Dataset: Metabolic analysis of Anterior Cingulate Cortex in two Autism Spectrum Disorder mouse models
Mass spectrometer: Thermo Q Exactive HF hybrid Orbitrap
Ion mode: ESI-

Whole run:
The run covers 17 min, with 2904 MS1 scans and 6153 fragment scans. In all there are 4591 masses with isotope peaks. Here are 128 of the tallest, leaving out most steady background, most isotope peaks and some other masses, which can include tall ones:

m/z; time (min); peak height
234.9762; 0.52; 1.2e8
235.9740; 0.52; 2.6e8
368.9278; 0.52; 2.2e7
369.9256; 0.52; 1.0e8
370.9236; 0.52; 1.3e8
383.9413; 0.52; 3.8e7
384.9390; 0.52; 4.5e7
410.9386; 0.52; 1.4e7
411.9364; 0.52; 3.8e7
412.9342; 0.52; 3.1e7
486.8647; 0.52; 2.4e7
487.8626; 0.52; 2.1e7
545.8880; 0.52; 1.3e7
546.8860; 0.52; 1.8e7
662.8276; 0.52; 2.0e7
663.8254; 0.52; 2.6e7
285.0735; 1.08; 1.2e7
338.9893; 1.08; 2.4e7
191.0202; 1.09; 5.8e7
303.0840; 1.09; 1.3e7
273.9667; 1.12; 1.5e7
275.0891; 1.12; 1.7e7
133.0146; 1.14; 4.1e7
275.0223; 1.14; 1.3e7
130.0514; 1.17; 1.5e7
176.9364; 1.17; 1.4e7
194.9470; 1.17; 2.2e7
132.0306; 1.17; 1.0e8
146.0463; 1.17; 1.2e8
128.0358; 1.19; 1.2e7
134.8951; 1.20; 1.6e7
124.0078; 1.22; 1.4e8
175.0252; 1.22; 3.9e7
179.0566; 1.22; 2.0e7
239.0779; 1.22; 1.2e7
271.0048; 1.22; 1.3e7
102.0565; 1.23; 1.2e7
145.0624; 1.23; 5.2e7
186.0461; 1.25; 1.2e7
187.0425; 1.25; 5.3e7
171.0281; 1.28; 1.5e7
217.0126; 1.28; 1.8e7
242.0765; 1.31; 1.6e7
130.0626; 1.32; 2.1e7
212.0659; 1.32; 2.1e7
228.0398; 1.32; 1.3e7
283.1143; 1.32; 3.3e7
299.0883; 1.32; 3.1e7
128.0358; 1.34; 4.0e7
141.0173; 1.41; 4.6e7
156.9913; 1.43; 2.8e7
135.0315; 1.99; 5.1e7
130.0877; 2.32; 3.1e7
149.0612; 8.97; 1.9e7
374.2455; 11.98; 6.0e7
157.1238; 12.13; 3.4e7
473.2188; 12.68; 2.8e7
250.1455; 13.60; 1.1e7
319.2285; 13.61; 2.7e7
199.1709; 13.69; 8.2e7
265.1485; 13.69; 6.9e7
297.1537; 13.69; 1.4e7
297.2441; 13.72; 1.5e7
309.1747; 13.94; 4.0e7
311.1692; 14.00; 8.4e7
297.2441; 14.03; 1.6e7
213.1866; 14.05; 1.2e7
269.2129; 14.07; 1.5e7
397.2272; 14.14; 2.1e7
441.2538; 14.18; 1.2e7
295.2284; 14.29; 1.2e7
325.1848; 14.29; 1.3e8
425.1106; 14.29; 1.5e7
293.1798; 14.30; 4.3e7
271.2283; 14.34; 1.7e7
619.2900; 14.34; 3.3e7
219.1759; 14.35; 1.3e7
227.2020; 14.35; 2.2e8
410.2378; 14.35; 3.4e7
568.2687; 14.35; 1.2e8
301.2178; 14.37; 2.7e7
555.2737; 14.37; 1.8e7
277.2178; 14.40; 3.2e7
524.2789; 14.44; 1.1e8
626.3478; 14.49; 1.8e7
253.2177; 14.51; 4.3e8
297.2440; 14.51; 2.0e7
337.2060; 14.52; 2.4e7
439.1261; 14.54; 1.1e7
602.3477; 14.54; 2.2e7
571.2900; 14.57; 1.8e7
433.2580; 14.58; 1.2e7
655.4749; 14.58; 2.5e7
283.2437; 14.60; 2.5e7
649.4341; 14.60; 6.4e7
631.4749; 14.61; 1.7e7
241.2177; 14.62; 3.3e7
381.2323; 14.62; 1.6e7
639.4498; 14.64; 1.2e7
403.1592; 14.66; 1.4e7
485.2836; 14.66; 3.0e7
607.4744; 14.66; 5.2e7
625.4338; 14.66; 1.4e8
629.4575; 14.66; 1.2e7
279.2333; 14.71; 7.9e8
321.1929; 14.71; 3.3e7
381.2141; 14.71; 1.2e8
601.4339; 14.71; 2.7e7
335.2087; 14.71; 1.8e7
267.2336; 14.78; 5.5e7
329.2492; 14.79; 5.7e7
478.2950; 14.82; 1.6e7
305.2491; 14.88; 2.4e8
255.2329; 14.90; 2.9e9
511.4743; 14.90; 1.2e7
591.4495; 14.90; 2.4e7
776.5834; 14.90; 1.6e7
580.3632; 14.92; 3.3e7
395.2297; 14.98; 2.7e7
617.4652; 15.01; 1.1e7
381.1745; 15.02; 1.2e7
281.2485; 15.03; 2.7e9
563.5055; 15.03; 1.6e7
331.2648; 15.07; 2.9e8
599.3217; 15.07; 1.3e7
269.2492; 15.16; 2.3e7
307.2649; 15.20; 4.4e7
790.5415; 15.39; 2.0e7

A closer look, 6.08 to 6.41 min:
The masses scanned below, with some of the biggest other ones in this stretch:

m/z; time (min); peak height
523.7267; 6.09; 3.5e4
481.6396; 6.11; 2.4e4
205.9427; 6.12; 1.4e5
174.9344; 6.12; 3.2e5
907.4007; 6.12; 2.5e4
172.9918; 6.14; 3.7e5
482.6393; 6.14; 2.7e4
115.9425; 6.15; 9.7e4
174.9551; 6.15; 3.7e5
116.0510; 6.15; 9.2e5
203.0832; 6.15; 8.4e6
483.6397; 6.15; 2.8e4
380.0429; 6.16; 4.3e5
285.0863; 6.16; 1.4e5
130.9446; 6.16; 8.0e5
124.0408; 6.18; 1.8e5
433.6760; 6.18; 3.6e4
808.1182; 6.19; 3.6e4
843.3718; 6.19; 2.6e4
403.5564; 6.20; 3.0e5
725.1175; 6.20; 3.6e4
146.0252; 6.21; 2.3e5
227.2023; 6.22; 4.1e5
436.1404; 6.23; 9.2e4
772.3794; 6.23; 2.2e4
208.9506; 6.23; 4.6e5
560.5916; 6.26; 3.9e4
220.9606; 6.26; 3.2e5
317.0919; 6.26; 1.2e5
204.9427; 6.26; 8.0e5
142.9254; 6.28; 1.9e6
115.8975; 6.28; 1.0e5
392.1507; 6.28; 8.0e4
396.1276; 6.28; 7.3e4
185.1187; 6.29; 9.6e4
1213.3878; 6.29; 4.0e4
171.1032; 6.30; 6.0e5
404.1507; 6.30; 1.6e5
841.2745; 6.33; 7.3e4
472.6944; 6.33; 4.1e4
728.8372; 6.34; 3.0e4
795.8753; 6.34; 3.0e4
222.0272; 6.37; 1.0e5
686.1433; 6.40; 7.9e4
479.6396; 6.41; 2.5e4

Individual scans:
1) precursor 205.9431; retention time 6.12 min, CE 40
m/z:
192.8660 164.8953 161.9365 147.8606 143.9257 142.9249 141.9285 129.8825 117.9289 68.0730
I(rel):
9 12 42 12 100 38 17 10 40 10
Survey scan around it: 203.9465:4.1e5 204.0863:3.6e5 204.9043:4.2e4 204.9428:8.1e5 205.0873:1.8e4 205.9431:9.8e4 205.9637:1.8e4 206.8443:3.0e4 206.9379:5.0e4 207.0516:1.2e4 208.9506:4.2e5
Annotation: Reads as inorganic or metal-containing ion.

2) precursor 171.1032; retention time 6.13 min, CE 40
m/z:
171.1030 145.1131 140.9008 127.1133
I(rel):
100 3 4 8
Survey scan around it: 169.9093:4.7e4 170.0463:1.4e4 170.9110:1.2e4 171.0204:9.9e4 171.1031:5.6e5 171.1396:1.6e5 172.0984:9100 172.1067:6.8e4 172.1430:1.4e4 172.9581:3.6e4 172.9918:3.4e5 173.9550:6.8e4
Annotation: Composition C9H15O3-; not identified further.
Annotated peaks: m/z 171.1030 precursor | m/z 127.1133 C8H15O- loss of CO2

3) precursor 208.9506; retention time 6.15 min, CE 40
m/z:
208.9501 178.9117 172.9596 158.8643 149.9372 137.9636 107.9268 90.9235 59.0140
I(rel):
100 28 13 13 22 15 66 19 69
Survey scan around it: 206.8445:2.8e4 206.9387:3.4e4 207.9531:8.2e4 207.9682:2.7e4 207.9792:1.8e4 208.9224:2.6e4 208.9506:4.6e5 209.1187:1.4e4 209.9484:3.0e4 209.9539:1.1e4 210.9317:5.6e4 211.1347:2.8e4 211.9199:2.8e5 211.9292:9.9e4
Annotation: Reads as inorganic or metal-containing ion.

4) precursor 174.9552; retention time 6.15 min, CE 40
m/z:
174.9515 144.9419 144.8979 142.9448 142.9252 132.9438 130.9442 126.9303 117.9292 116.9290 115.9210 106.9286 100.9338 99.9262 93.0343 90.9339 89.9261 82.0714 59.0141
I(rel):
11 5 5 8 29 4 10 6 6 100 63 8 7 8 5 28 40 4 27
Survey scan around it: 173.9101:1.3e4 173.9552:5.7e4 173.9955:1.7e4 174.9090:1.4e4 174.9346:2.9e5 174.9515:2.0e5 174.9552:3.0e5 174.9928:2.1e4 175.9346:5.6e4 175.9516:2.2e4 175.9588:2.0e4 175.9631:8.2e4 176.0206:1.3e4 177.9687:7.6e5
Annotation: Reads as inorganic or metal-containing ion. The spectrum may be mixed.

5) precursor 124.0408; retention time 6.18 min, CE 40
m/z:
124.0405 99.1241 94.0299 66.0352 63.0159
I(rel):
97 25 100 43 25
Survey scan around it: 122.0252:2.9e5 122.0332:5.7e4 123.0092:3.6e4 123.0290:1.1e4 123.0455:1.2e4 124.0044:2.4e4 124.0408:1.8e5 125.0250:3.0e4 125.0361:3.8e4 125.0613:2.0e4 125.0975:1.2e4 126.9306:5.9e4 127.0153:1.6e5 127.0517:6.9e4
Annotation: Ion C6H6NO2-, likely [M-H]- of C6H7NO2; structure open. Class: Organooxygen compounds.
Structure candidates for C6H7NO2 [M-H]-, most likely first: 5-(hydroxymethyl)-1H-pyrrole-2-carbaldehyde, O=Cc1ccc(CO)[nH]1, p=0.11 | 4-(hydroxymethyl)-1H-pyrrole-2-carbaldehyde, O=Cc1cc(CO)c[nH]1, p=0.10 | 3-(hydroxymethyl)-1H-pyrrole-2-carbaldehyde, O=Cc1[nH]ccc1CO, p=0.03 | something else, p=0.76
Annotated peaks: m/z 124.0405 precursor | m/z 94.0299 C5H4NO- loss of CH2O | m/z 66.0352 C4H4N- loss of C2H2O2

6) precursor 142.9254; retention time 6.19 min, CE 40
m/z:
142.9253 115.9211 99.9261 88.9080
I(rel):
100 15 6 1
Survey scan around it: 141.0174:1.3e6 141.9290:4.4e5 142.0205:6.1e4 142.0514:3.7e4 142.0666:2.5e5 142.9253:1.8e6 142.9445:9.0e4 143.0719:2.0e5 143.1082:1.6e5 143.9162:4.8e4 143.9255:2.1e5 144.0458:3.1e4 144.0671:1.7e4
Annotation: Ion formula probably C3BrN2-. This scan alone may not settle the call.

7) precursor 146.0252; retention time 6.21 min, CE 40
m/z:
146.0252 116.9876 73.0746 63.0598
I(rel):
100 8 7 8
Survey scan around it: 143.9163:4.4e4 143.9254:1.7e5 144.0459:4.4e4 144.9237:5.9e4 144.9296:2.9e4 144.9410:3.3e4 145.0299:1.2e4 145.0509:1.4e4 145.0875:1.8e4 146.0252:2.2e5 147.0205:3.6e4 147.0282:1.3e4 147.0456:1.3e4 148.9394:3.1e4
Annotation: Ion C8H4NO2-, likely [M-H]- of C8H5NO2; structure open.

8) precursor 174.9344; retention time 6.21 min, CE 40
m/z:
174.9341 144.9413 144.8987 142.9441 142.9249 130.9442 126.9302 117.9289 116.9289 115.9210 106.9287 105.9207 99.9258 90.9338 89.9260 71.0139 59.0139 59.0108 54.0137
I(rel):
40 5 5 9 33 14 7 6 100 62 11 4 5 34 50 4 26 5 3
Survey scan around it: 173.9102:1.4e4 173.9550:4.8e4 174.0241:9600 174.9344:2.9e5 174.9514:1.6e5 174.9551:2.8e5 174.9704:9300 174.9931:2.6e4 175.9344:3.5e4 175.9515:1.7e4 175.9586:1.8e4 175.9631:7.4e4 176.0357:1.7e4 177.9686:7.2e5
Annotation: Reads as inorganic or metal-containing ion. The spectrum may be mixed.

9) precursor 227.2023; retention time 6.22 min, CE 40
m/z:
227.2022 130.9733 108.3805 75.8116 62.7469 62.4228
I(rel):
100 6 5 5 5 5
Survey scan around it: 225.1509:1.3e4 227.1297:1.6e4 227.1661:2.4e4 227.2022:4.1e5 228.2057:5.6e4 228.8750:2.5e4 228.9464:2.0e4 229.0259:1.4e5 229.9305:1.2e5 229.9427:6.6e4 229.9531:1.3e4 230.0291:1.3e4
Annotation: Ion formula probably C14H27O2-. This scan alone may not settle the call.

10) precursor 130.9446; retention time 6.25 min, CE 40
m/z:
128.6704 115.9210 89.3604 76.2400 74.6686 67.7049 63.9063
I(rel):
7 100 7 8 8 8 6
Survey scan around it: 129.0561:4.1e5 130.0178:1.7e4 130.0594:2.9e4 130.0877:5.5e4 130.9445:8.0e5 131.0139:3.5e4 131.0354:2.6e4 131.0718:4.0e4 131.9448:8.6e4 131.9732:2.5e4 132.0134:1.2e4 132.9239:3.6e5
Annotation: Reads as inorganic or metal-containing ion. This scan alone may not settle the call.

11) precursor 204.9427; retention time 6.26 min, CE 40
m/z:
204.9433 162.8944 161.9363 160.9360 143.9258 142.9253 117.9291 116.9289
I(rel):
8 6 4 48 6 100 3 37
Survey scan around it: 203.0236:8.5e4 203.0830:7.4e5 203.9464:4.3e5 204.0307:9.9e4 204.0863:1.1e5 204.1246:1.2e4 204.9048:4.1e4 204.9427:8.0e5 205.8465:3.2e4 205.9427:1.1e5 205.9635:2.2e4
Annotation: Reads as inorganic or metal-containing ion.

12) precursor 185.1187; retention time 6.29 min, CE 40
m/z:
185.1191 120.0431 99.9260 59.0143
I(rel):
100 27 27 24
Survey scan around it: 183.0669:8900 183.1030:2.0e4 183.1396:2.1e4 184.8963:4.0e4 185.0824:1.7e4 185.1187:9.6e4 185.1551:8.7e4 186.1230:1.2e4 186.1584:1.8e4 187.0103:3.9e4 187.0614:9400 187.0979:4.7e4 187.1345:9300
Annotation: Ion formula probably C10H17O3-. The spectrum may be mixed.

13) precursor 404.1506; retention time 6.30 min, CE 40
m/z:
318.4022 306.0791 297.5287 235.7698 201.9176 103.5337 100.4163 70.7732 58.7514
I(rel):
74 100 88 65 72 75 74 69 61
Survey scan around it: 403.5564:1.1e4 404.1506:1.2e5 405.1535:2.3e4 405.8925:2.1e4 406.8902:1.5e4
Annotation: Composition C16H26N3O7S-; not identified further. This scan alone may not settle the call. Much of the strong signal is not assigned to this ion.

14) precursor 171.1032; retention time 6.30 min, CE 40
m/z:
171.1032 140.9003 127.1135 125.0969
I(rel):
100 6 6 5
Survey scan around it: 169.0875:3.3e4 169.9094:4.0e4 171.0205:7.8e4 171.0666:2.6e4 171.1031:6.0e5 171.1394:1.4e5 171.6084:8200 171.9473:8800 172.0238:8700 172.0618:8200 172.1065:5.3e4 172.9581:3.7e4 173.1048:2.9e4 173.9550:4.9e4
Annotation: Composition C9H15O3-; not identified further.
Annotated peaks: m/z 171.1032 precursor | m/z 127.1135 C8H15O- loss of CO2 | m/z 125.0969 C8H13O- loss of CH2O2

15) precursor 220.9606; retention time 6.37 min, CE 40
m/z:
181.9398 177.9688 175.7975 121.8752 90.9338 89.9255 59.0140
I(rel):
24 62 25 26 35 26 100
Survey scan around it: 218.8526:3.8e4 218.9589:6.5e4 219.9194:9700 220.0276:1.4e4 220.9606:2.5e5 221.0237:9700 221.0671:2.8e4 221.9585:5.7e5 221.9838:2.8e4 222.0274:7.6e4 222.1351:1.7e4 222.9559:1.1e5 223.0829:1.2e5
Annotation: Reads as inorganic or metal-containing ion. This scan alone may not settle the call.

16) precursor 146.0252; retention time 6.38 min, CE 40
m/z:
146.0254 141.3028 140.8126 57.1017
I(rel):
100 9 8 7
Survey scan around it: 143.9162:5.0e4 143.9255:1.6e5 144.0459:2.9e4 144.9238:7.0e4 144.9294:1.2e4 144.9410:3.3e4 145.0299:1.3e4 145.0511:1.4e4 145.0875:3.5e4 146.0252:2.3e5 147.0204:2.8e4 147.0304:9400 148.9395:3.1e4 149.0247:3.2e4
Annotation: Composition C8H4NO2-; not identified further. This scan alone may not settle the call.

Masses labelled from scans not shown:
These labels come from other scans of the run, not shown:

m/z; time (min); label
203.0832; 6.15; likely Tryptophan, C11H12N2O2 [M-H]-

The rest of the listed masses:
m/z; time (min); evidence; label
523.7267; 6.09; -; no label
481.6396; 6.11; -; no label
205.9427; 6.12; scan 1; probably an inorganic or metal-containing ion
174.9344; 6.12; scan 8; probably an inorganic or metal-containing ion
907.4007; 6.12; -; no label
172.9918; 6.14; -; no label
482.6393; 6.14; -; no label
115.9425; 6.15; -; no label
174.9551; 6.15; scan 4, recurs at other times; probably an inorganic or metal-containing ion (perhaps background, or a peak's tail)
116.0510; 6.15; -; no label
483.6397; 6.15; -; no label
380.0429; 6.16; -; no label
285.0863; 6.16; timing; probably [M-H+CH3COONa]- of the molecule that gives 203.0832 (likely Tryptophan)
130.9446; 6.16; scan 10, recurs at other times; probably an inorganic or metal-containing ion (perhaps background, or a peak's tail)
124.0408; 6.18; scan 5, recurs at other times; probably C6H7NO2 [M-H]- (perhaps background, or a peak's tail)
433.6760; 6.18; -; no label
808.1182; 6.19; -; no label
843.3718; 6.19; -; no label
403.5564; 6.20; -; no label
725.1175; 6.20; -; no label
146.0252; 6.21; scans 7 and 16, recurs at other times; probably C8H5NO2 [M-H]- (perhaps background, or a peak's tail)
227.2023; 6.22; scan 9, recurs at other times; tentatively C14H27O2- (perhaps background, or a peak's tail)
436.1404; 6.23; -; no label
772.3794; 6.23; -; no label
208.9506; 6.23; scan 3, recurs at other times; probably an inorganic or metal-containing ion (perhaps background, or a peak's tail)
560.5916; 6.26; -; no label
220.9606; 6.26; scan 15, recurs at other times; probably an inorganic or metal-containing ion (perhaps background, or a peak's tail)
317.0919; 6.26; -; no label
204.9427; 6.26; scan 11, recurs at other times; probably an inorganic or metal-containing ion (perhaps background, or a peak's tail)
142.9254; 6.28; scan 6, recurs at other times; tentatively C3BrN2- (perhaps background, or a peak's tail)
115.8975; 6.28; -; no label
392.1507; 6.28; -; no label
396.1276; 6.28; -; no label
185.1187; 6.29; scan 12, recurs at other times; tentatively C10H17O3- (the spectrum may be mixed) (perhaps background, or a peak's tail)
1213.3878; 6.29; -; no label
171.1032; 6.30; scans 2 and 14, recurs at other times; C9H15O3- (perhaps background, or a peak's tail)
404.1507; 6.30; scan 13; probably C16H26N3O7S- (the spectrum may be mixed)
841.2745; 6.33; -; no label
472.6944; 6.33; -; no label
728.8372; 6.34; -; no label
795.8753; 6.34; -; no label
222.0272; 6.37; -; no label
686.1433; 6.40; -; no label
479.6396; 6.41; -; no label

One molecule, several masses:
- At 6.15 min, 2 masses probably come from one molecule, likely Tryptophan (C11H12N2O2): 203.0832 [M-H]- and 285.0863 [M-H+CH3COONa]-.